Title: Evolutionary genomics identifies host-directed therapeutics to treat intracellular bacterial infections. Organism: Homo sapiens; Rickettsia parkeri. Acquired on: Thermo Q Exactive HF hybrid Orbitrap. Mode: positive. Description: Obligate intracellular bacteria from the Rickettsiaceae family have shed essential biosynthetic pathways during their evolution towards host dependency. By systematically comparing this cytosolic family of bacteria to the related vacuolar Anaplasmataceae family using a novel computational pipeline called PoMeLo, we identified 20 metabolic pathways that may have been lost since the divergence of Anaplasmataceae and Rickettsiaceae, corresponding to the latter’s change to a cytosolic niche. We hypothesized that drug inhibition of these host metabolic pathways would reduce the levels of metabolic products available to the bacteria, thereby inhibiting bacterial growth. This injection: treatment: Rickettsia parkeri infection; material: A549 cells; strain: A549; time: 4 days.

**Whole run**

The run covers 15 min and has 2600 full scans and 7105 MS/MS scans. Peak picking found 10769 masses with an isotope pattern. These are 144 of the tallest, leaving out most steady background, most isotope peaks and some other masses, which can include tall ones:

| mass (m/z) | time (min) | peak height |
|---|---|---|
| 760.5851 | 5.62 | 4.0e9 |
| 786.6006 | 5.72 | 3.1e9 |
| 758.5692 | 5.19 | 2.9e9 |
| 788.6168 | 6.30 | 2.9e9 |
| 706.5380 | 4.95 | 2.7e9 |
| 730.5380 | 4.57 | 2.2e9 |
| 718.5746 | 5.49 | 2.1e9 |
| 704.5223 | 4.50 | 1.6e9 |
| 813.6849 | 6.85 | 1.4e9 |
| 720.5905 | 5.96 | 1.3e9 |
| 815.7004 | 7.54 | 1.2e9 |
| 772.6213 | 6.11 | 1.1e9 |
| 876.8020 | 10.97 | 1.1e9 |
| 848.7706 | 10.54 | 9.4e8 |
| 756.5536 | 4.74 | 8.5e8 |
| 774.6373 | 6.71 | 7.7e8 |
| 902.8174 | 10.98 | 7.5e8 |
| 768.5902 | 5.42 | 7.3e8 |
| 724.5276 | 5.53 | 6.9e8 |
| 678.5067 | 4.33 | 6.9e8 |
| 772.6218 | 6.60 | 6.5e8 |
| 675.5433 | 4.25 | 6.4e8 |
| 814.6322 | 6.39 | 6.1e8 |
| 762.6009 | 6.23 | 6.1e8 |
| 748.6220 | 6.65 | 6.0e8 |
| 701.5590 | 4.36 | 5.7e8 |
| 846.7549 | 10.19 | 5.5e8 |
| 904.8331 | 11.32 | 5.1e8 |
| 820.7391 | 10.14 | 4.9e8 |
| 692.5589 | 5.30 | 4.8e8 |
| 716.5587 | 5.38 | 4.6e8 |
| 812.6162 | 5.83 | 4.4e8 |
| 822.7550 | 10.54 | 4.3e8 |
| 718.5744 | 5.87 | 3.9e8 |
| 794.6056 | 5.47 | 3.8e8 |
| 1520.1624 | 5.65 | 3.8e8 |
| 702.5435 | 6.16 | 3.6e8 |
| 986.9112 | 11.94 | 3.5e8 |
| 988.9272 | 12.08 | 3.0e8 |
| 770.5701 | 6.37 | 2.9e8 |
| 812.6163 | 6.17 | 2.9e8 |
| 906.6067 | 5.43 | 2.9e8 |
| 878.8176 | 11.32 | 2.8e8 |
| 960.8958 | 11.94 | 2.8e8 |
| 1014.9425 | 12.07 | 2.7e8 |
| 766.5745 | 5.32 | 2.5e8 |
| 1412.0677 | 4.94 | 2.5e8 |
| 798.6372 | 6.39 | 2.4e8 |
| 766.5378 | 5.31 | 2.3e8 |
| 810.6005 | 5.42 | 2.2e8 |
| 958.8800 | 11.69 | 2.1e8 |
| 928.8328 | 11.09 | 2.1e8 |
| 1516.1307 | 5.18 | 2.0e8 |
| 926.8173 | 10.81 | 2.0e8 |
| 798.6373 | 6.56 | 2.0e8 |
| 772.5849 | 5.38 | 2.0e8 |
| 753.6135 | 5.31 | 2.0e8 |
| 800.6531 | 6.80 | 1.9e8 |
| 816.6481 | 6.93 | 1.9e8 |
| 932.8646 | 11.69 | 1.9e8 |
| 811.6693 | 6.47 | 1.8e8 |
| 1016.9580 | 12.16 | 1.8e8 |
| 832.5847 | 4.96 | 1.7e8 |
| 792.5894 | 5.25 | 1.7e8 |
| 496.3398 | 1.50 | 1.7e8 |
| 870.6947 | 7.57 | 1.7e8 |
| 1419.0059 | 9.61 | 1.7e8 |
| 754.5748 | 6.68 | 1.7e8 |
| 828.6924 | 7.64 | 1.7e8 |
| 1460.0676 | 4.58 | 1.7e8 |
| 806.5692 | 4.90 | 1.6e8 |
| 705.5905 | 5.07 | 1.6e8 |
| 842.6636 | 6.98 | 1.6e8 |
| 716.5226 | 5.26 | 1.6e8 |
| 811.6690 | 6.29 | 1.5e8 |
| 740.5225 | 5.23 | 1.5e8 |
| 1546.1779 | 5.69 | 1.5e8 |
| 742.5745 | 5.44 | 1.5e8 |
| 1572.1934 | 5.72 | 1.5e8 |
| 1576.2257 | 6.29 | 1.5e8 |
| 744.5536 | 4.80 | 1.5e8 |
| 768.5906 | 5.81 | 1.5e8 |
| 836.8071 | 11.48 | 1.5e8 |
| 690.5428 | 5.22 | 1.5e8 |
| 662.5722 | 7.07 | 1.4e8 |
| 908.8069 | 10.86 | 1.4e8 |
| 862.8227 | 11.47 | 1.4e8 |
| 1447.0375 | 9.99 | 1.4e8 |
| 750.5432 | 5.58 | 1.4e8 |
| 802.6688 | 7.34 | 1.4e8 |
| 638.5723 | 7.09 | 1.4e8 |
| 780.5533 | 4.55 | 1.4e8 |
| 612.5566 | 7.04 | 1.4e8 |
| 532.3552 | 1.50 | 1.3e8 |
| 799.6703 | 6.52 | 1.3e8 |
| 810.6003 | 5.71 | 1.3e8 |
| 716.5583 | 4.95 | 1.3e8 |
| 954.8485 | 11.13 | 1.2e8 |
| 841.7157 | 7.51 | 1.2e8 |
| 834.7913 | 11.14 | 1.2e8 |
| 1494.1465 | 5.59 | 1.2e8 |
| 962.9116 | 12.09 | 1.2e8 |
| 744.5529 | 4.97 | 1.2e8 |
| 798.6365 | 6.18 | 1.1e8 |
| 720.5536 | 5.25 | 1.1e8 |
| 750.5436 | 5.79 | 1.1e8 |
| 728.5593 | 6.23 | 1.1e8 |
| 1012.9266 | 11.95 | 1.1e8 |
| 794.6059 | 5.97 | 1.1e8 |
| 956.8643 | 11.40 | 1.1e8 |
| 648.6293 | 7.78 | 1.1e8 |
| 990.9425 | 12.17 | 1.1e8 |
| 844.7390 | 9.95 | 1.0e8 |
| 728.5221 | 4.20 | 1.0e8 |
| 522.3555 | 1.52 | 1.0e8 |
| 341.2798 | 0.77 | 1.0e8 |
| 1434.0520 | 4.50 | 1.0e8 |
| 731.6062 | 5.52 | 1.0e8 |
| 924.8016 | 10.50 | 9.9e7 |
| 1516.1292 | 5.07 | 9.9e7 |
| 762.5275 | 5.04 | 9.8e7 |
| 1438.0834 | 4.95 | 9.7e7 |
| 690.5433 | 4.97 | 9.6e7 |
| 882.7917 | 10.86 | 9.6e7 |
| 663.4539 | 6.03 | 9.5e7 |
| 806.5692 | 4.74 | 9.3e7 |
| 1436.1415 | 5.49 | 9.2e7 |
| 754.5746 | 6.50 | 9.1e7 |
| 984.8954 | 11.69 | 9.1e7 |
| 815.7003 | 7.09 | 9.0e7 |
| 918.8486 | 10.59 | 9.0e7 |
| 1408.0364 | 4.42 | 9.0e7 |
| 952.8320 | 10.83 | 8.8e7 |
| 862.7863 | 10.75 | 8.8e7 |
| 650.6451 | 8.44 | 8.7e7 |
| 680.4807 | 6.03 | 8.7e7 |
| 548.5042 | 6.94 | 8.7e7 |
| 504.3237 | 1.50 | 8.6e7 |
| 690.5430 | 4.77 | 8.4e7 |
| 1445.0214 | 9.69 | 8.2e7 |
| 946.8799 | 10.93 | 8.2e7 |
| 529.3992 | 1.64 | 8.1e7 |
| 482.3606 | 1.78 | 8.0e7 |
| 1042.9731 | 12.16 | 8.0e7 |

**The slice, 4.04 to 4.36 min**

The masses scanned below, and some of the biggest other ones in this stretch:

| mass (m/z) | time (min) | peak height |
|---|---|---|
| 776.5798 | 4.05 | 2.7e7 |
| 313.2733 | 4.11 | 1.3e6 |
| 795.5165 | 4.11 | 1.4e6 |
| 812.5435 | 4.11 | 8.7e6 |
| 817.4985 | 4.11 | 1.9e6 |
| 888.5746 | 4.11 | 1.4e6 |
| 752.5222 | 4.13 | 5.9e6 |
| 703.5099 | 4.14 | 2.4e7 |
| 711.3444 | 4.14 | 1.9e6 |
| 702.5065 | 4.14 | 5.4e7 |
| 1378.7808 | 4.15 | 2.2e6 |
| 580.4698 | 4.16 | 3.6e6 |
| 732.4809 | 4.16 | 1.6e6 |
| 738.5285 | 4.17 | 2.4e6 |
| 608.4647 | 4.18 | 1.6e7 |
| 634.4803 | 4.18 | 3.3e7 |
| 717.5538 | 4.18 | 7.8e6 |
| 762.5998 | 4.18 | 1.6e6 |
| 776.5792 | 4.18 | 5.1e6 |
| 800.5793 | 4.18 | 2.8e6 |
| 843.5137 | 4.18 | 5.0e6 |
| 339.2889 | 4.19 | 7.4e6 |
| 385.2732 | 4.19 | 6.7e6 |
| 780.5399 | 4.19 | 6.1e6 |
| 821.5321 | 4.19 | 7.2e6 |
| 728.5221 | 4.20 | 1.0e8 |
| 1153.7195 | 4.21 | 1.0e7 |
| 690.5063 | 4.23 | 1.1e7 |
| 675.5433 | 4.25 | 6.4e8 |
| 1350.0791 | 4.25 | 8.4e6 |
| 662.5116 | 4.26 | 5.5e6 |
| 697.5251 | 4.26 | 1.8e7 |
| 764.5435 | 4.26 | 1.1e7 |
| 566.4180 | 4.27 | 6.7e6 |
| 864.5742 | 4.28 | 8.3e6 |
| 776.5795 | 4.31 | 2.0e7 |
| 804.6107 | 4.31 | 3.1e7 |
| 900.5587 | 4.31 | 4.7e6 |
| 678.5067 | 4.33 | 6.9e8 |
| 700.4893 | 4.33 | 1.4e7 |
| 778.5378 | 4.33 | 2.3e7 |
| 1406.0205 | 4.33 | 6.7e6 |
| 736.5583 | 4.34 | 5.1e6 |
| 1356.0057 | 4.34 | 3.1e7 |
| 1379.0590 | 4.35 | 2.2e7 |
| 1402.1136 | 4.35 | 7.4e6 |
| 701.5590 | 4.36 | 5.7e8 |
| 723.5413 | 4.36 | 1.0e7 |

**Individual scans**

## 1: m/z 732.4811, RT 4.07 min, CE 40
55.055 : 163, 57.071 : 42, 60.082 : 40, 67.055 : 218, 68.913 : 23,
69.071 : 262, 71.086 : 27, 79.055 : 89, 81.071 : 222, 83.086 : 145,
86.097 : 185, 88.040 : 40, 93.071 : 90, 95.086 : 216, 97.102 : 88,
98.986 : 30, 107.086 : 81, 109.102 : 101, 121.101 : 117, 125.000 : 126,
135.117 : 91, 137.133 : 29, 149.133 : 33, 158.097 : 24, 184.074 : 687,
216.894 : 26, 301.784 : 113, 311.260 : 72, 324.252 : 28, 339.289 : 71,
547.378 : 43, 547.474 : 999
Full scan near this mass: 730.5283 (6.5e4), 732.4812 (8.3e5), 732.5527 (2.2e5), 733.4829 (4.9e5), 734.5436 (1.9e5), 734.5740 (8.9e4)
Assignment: phosphatidylserine; PS 32:2; C38H70NO10P; [M+H]+. Only the total of carbons and double bonds is known.
Peak formulas, by exact mass: 547.378: C29H56O7P+; 311.260: C19H35O3+; 135.117: C10H15+; 121.101: C9H13+; 109.102: C8H13+; 107.086: C8H11+; 97.102: C7H13+; 95.086: C7H11+; 93.071: C7H9+; 83.086: C6H11+; 81.071: C6H9+; 79.055: C6H7+; 69.071: C5H9+; 67.055: C5H7+; 57.071: C4H9+; 55.055: C4H7+

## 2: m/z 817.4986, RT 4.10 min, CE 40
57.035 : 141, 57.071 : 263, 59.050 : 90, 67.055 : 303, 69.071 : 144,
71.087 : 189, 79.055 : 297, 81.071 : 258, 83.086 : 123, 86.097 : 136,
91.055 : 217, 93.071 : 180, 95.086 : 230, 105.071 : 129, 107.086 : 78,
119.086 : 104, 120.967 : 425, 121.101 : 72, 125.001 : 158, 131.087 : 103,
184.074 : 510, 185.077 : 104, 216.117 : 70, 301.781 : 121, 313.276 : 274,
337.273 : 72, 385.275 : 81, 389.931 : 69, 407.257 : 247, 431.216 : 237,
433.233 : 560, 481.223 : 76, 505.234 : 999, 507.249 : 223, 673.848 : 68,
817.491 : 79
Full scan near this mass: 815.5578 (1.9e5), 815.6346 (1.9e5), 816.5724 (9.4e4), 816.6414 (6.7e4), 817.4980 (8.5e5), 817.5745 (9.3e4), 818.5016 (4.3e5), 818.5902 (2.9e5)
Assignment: By mass alone: 131.087 C10H11+, 119.086 C9H11+, 107.086 C8H11+, 105.071 C8H9+, 95.086 C7H11+, 93.071 C7H9+, 91.055 C7H7+, 86.097 C5H12N+, 83.086 C6H11+, 81.071 C6H9+, 79.055 C6H7+, 69.071 C5H9+, 67.055 C5H7+, 57.071 C4H9+. Possible markers: 91.055 (benzyl or tropylium). No confident formula. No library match.

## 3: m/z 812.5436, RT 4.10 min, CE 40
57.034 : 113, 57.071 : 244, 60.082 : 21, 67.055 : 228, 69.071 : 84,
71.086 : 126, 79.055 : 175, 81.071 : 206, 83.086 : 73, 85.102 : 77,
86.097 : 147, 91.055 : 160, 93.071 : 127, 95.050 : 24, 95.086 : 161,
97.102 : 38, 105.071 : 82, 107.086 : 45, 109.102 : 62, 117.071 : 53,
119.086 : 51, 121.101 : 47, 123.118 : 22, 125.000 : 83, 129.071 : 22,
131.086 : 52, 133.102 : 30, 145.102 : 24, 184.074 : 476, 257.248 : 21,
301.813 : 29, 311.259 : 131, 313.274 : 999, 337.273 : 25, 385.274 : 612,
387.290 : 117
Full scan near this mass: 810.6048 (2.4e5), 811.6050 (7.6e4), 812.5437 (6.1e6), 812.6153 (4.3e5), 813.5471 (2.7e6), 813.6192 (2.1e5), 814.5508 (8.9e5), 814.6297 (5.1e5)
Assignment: Tentative composition C44H79NO10P+. Class: Glycerophospholipids.
Peak formulas, by exact mass: 385.274: C18H42O6P+; 184.074: C5H15NO4P+; 131.086: C10H11+; 125.000: C2H6O4P+; 121.101: C9H13+; 119.086: C9H11+; 117.071: C9H9+; 109.102: C8H13+; 107.086: C8H11+; 105.071: C8H9+; 95.086: C7H11+; 93.071: C7H9+; 91.055: C7H7+; 86.097: C5H12N+; 85.102: C6H13+; 83.086: C6H11+; 81.071: C6H9+; 79.055: C6H7+; 71.086: C5H11+; 69.071: C5H9+; 67.055: C5H7+; 57.071: C4H9+; 57.034: C3H5O+

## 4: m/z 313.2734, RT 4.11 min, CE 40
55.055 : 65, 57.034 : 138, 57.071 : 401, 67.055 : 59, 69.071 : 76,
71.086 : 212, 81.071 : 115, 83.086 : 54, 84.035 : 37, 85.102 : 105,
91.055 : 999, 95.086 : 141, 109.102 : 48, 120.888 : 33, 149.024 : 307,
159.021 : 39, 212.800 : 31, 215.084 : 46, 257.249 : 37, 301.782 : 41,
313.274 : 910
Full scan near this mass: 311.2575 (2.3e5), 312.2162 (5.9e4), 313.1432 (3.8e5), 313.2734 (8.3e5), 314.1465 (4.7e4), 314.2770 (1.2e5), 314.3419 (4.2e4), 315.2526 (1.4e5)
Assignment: Tentatively the lipid MG 16:0 (C19H38O4, [M+H-H2O]+).
Peak formulas, by exact mass: 313.274: C19H37O3+ (precursor); 109.102: C8H13+; 95.086: C7H11+; 91.055: C7H7+; 85.102: C6H13+; 83.086: C6H11+; 81.071: C6H9+; 71.086: C5H11+; 69.071: C5H9+; 67.055: C5H7+; 57.071: C4H9+; 57.034: C3H5O+; 55.055: C4H7+

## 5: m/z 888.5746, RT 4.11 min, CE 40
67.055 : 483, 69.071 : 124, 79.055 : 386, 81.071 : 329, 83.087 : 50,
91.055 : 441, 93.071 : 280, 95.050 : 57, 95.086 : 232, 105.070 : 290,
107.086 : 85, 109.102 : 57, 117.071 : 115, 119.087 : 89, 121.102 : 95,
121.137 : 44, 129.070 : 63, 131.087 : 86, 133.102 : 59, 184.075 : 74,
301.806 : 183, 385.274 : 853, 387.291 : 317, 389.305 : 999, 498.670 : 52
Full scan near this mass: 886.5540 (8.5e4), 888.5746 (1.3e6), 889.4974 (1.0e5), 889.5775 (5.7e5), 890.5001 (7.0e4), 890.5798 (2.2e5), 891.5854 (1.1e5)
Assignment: Composition C50H83NO10P+; not identified further. Class: Glycerophospholipids.
Peak formulas, by exact mass: 387.291: C25H39O3+; 385.274: C18H42O6P+; 184.075: C5H15NO4P+; 133.102: C10H13+; 131.087: C10H11+; 121.102: C9H13+; 119.087: C9H11+; 117.071: C9H9+; 109.102: C8H13+; 107.086: C8H11+; 105.070: C8H9+; 95.086: C7H11+; 95.050: C6H7O+; 93.071: C7H9+; 91.055: C7H7+; 83.087: C6H11+; 81.071: C6H9+; 79.055: C6H7+; 69.071: C5H9+; 67.055: C5H7+

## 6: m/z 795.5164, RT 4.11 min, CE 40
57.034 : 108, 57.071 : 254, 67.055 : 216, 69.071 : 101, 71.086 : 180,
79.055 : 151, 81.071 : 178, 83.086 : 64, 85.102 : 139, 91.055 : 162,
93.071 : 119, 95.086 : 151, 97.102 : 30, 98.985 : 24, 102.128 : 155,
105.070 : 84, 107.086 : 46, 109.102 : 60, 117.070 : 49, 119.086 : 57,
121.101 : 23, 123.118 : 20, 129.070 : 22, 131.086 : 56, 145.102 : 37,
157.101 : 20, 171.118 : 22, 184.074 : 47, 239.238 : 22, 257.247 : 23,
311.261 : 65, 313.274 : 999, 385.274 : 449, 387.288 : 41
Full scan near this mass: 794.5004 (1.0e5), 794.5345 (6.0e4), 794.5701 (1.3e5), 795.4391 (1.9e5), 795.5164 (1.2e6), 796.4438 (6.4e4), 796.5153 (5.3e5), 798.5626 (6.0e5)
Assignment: Elutes with scan 3, and the two masses fit one molecule, C44H75O10P, as [M+NH4]+ there and [M+H]+ here. So this ion is probably C44H76O10P+.
Peak formulas, by exact mass: 385.274: C18H42O6P+; 311.261: C19H35O3+; 131.086: C10H11+; 119.086: C9H11+; 117.070: C9H9+; 109.102: C8H13+; 107.086: C8H11+; 105.070: C8H9+; 95.086: C7H11+; 93.071: C7H9+; 91.055: C7H7+; 85.102: C6H13+; 83.086: C6H11+; 81.071: C6H9+; 79.055: C6H7+; 71.086: C5H11+; 69.071: C5H9+; 67.055: C5H7+; 57.071: C4H9+; 57.034: C3H5O+

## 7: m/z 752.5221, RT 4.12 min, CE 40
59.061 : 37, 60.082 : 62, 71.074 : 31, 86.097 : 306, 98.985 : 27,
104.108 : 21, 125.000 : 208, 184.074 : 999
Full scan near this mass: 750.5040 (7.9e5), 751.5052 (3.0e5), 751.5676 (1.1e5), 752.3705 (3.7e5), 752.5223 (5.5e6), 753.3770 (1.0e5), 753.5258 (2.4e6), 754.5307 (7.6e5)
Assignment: [M+H]+ of PC 34:5, C42H74NO8P (rule-based lipid annotation).
Peak formulas, by exact mass: 184.074: C5H15NO4P+; 125.000: C2H6O4P+; 86.097: C5H12N+; 60.082: C3H10N+

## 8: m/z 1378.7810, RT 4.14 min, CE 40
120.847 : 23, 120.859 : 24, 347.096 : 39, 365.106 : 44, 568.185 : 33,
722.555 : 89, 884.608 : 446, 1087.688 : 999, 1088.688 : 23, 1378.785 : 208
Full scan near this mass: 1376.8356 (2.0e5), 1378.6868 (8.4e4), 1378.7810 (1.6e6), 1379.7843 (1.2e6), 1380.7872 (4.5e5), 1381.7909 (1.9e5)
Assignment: C65H117N3NaO26+; most likely C65H117N3O26 as [M+Na]+. No structure assigned.
Peak formulas, by exact mass: 1378.785: C65H117N3NaO26+ (precursor); 884.608: C41H87N3NaO15+
Chance of each structure for C65H117N3O26 [M+Na]+: GM2 d18:1/16:0, CCCCCCCCCCCCCC=CC(O)C(COC1OC(CO)C(OC2OC(CO)C(OC3OC(CO)C(O)C(O)C3NC(C)=O)C(OC3(C(=O)O)CC(O)C(NC(C)=O)C(C(O)C(O)CO)O3)C2O)C(O)C1O)NC(=O)CCCCCCCCCCCCCCC (0.45); GM2 d20:0/14:1, CCCCC=CCCCCCCCC(=O)NC(COC1OC(CO)C(OC2OC(CO)C(OC3OC(CO)C(O)C(O)C3NC(C)=O)C(OC3(C(=O)O)CC(O)C(NC(C)=O)C(C(O)C(O)CO)O3)C2O)C(O)C1O)C(O)CCCCCCCCCCCCCCCCC (0.15); CCCCCCCCCCCCCC=CC(O)C(COC1OC(CO)C(OC2OC(CO)C(OC3OC(COC4(C(=O)O)CC(O)C(NC(C)=O)C(C(O)C(O)CO)O4)C(O)C(O)C3NC(C)=O)C(O)C2O)C(O)C1O)NC(=O)CCCCCCCCCCCCCCC (0.06); other (0.34)

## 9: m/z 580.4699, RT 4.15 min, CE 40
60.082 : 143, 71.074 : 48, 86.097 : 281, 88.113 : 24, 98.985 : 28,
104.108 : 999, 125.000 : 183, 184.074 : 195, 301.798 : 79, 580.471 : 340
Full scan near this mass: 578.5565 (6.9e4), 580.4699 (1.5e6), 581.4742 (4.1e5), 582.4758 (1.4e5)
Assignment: C31H67NO6P+; most likely C31H66NO6P as [M+H]+. No structure assigned. Class: Glycerophospholipids.
Peak formulas, by exact mass: 580.471: C31H67NO6P+ (precursor); 184.074: C5H15NO4P+; 125.000: C2H6O4P+; 104.108: C5H14NO+; 86.097: C5H12N+; 60.082: C3H10N+

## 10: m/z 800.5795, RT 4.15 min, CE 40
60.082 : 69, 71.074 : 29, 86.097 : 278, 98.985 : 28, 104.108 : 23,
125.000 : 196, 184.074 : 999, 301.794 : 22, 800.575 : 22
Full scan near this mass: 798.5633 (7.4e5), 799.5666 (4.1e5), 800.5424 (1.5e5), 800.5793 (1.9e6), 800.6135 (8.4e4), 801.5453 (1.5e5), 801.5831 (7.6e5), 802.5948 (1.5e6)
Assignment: Tentative composition C44H83NO9P+. Class: Glycerophospholipids.
Peak formulas, by exact mass: 184.074: C5H15NO4P+; 125.000: C2H6O4P+; 86.097: C5H12N+; 60.082: C3H10N+

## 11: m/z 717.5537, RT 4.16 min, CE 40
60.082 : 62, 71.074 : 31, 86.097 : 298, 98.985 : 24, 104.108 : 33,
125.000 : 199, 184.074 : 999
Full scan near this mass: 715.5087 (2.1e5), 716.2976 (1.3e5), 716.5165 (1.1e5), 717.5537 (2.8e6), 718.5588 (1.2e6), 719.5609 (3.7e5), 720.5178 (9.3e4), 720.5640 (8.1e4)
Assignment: Tentative composition C39H78N2O7P+.
Peak formulas, by exact mass: 184.074: C5H15NO4P+; 125.000: C2H6O4P+; 86.097: C5H12N+; 60.082: C3H10N+

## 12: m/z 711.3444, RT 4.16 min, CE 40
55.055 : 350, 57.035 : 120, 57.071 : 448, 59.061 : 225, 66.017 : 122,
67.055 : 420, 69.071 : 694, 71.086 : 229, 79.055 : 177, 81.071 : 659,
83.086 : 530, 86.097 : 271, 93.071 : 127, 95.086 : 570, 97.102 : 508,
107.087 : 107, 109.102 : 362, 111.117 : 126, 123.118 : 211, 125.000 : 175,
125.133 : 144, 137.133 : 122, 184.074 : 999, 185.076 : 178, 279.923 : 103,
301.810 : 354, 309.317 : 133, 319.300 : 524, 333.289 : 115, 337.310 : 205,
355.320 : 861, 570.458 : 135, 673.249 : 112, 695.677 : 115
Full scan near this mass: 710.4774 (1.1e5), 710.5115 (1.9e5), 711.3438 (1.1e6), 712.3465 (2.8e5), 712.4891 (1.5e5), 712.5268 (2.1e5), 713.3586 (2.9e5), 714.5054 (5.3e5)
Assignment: By mass alone: 137.133 C10H17+, 125.133 C9H17+, 123.118 C9H15+, 111.117 C8H15+, 109.102 C8H13+, 107.087 C8H11+, 97.102 C7H13+, 95.086 C7H11+, 93.071 C7H9+, 86.097 C5H12N+, 83.086 C6H11+, 81.071 C6H9+, 79.055 C6H7+, 71.086 C5H11+, 69.071 C5H9+. No confident formula. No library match.

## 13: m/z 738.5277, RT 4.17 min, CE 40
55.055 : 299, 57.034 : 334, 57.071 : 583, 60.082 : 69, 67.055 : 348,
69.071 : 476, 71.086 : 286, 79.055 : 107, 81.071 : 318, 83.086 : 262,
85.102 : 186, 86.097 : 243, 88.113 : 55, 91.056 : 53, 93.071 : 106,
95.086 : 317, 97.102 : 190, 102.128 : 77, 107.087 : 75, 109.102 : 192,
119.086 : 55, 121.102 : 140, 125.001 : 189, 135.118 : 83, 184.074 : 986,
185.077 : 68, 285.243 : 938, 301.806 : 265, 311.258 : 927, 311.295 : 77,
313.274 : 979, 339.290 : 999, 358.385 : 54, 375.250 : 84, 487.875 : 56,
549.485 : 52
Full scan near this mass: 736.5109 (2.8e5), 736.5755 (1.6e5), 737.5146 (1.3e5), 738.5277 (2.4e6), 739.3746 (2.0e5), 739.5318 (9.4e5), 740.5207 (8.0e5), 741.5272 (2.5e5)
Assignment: Tentative composition C38H77NO10P+.
Peak formulas, by exact mass: 184.074: C5H15NO4P+; 135.118: C10H15+; 125.001: C2H6O4P+; 121.102: C9H13+; 119.086: C9H11+; 109.102: C8H13+; 107.087: C8H11+; 97.102: C7H13+; 95.086: C7H11+; 93.071: C7H9+; 91.056: C7H7+; 85.102: C6H13+; 83.086: C6H11+; 81.071: C6H9+; 79.055: C6H7+; 71.086: C5H11+; 69.071: C5H9+; 67.055: C5H7+; 57.071: C4H9+; 57.034: C3H5O+; 55.055: C4H7+

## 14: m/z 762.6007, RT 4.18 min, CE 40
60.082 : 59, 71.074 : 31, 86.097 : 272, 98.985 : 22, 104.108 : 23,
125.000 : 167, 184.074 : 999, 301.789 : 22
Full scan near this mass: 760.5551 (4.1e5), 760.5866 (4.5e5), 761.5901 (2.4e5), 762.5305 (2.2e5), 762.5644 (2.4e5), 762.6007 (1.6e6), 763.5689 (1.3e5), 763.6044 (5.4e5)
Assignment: Fragments are those of a phosphatidylcholine. Mass fits PC 34:0, C42H84NO8P, as [M+H]+.
Peak formulas, by exact mass: 184.074: C5H15NO4P+; 125.000: C2H6O4P+; 86.097: C5H12N+; 60.082: C3H10N+

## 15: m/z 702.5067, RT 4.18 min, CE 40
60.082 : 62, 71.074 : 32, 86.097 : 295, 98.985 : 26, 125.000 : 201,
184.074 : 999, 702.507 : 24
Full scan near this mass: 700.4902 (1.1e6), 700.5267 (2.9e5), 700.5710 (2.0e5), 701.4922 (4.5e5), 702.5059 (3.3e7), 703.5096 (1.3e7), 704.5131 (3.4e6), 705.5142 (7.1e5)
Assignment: Fragments are those of a phosphatidylcholine. Mass fits PC 30:2, C38H72NO8P, as [M+H]+. Only the total of carbons and double bonds is known.
Peak formulas, by exact mass: 702.507: C38H73NO8P+ (precursor); 184.074: C5H15NO4P+; 125.000: C2H6O4P+; 86.097: C5H12N+; 60.082: C3H10N+

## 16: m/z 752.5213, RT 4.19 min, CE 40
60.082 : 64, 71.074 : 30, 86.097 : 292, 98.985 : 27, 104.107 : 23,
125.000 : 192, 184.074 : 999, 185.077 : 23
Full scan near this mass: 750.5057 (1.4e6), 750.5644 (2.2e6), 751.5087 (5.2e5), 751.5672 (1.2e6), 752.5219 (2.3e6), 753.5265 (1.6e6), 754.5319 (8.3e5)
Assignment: Level 3: PC 34:5 | C42H74NO8P | [M+H]+.
Peak formulas, by exact mass: 184.074: C5H15NO4P+; 125.000: C2H6O4P+; 86.097: C5H12N+; 60.082: C3H10N+

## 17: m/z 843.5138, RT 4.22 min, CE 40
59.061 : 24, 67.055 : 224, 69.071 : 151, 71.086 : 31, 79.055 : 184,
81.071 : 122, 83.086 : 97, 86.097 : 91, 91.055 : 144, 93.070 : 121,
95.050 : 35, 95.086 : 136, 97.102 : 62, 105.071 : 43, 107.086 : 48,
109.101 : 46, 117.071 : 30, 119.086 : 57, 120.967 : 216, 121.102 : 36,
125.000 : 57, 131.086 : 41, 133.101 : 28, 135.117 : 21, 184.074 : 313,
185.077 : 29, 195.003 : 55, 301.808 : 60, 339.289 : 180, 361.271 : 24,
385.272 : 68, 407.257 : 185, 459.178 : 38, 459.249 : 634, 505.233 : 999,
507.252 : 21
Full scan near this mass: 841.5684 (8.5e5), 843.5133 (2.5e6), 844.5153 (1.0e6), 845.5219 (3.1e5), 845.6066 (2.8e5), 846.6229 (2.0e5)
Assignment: By mass alone: 119.086 C9H11+, 97.102 C7H13+, 95.086 C7H11+, 93.070 C7H9+, 91.055 C7H7+, 86.097 C5H12N+, 83.086 C6H11+, 81.071 C6H9+, 79.055 C6H7+, 69.071 C5H9+, 67.055 C5H7+. No confident formula. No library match.

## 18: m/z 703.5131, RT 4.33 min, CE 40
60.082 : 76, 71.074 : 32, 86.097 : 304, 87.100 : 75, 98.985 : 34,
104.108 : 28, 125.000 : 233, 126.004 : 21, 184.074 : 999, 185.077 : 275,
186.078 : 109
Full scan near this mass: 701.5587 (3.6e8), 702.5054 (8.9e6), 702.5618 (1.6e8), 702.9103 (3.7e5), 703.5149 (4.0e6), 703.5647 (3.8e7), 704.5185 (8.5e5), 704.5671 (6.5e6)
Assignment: Probably PC 30:2, C38H72NO8P, as [M+H]+. The selected precursor is its M+1 isotope peak. The spectrum may be mixed.

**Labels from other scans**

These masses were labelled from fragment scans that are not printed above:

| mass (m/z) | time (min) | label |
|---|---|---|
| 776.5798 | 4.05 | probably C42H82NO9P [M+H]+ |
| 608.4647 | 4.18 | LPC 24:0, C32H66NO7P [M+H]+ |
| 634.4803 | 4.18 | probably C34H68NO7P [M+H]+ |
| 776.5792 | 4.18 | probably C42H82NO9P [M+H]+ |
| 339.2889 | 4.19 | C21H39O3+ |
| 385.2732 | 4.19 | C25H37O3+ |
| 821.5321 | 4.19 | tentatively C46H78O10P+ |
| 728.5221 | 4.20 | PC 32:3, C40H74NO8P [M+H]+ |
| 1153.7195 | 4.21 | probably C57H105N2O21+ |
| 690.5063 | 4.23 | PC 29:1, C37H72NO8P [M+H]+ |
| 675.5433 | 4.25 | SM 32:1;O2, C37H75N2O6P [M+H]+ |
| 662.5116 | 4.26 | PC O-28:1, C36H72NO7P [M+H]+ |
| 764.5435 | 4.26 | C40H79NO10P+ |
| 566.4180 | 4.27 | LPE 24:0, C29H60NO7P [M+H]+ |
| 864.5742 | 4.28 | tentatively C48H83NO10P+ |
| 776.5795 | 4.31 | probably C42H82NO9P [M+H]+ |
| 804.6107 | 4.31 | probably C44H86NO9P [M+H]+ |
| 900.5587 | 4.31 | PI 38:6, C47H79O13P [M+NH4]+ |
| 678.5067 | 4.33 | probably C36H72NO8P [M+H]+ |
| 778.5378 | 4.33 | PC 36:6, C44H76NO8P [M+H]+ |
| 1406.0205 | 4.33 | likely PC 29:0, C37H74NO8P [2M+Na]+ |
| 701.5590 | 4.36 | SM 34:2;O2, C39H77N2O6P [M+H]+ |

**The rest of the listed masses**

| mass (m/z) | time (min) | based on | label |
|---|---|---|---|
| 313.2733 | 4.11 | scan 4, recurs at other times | tentatively MG 16:0, C19H38O4 [M+H-H2O]+ (perhaps background, or a peak's tail) |
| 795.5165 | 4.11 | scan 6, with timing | probably [M+H]+ of the molecule that gives 812.5435 (tentatively C44H75O10P) |
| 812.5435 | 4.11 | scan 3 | tentatively C44H79NO10P+, which with 795.5165 and 817.4985 fits [M+NH4]+ of C44H75O10P |
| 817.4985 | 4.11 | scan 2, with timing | probably [M+Na]+ of the molecule that gives 812.5435 (tentatively C44H75O10P) |
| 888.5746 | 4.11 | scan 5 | C50H83NO10P+ |
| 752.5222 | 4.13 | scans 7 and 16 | PC 34:5, C42H74NO8P [M+H]+ |
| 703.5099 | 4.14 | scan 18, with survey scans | probably an isotope peak of 702.5065 |
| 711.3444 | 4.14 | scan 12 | unassigned |
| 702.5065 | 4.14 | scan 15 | PC 30:2, C38H72NO8P [M+H]+ |
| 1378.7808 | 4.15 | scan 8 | probably C65H117N3O26 [M+Na]+ |
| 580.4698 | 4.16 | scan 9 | probably C31H66NO6P [M+H]+ |
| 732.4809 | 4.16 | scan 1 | PS 32:2, C38H70NO10P [M+H]+ |
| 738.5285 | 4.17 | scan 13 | tentatively C38H77NO10P+ |
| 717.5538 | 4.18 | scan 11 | tentatively C39H78N2O7P+ |
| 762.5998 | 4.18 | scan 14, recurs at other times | PC 34:0, C42H84NO8P [M+H]+ (perhaps background, or a peak's tail) |
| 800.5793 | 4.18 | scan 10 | tentatively C44H83NO9P+ |
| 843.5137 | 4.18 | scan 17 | unassigned |
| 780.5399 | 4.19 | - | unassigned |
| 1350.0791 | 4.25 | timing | probably [2M+H]+ of the molecule that gives 675.5433 (SM 32:1;O2) |
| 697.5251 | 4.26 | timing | probably [M+Na]+ of the molecule that gives 675.5433 (SM 32:1;O2) |
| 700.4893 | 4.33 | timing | probably [M+Na]+ of the molecule that gives 678.5067 (C36H72NO8P) |
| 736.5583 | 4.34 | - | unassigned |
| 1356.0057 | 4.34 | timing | probably [2M+H]+ of the molecule that gives 678.5067 (C36H72NO8P) |
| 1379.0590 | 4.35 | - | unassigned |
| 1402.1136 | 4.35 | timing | probably [2M+H]+ of the molecule that gives 701.5590 (SM 34:2;O2) |
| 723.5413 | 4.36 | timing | probably [M+Na]+ of the molecule that gives 701.5590 (SM 34:2;O2) |

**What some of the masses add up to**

- At 4.11 min, 3 masses probably come from one molecule, C44H75O10P: 812.5435 [M+NH4]+, 795.5165 [M+H]+ and 817.4985 [M+Na]+.
- At 4.25 min, 3 masses probably come from one molecule, SM 32:1;O2 (C37H75N2O6P): 675.5433 [M+H]+, 697.5251 [M+Na]+ and 1350.0791 [2M+H]+.
- At 4.33 min, 3 masses probably come from one molecule, C36H72NO8P: 678.5067 [M+H]+, 700.4893 [M+Na]+ and 1356.0057 [2M+H]+.
- At 4.36 min, 3 masses probably come from one molecule, SM 34:2;O2 (C39H77N2O6P): 701.5590 [M+H]+, 723.5413 [M+Na]+ and 1402.1136 [2M+H]+.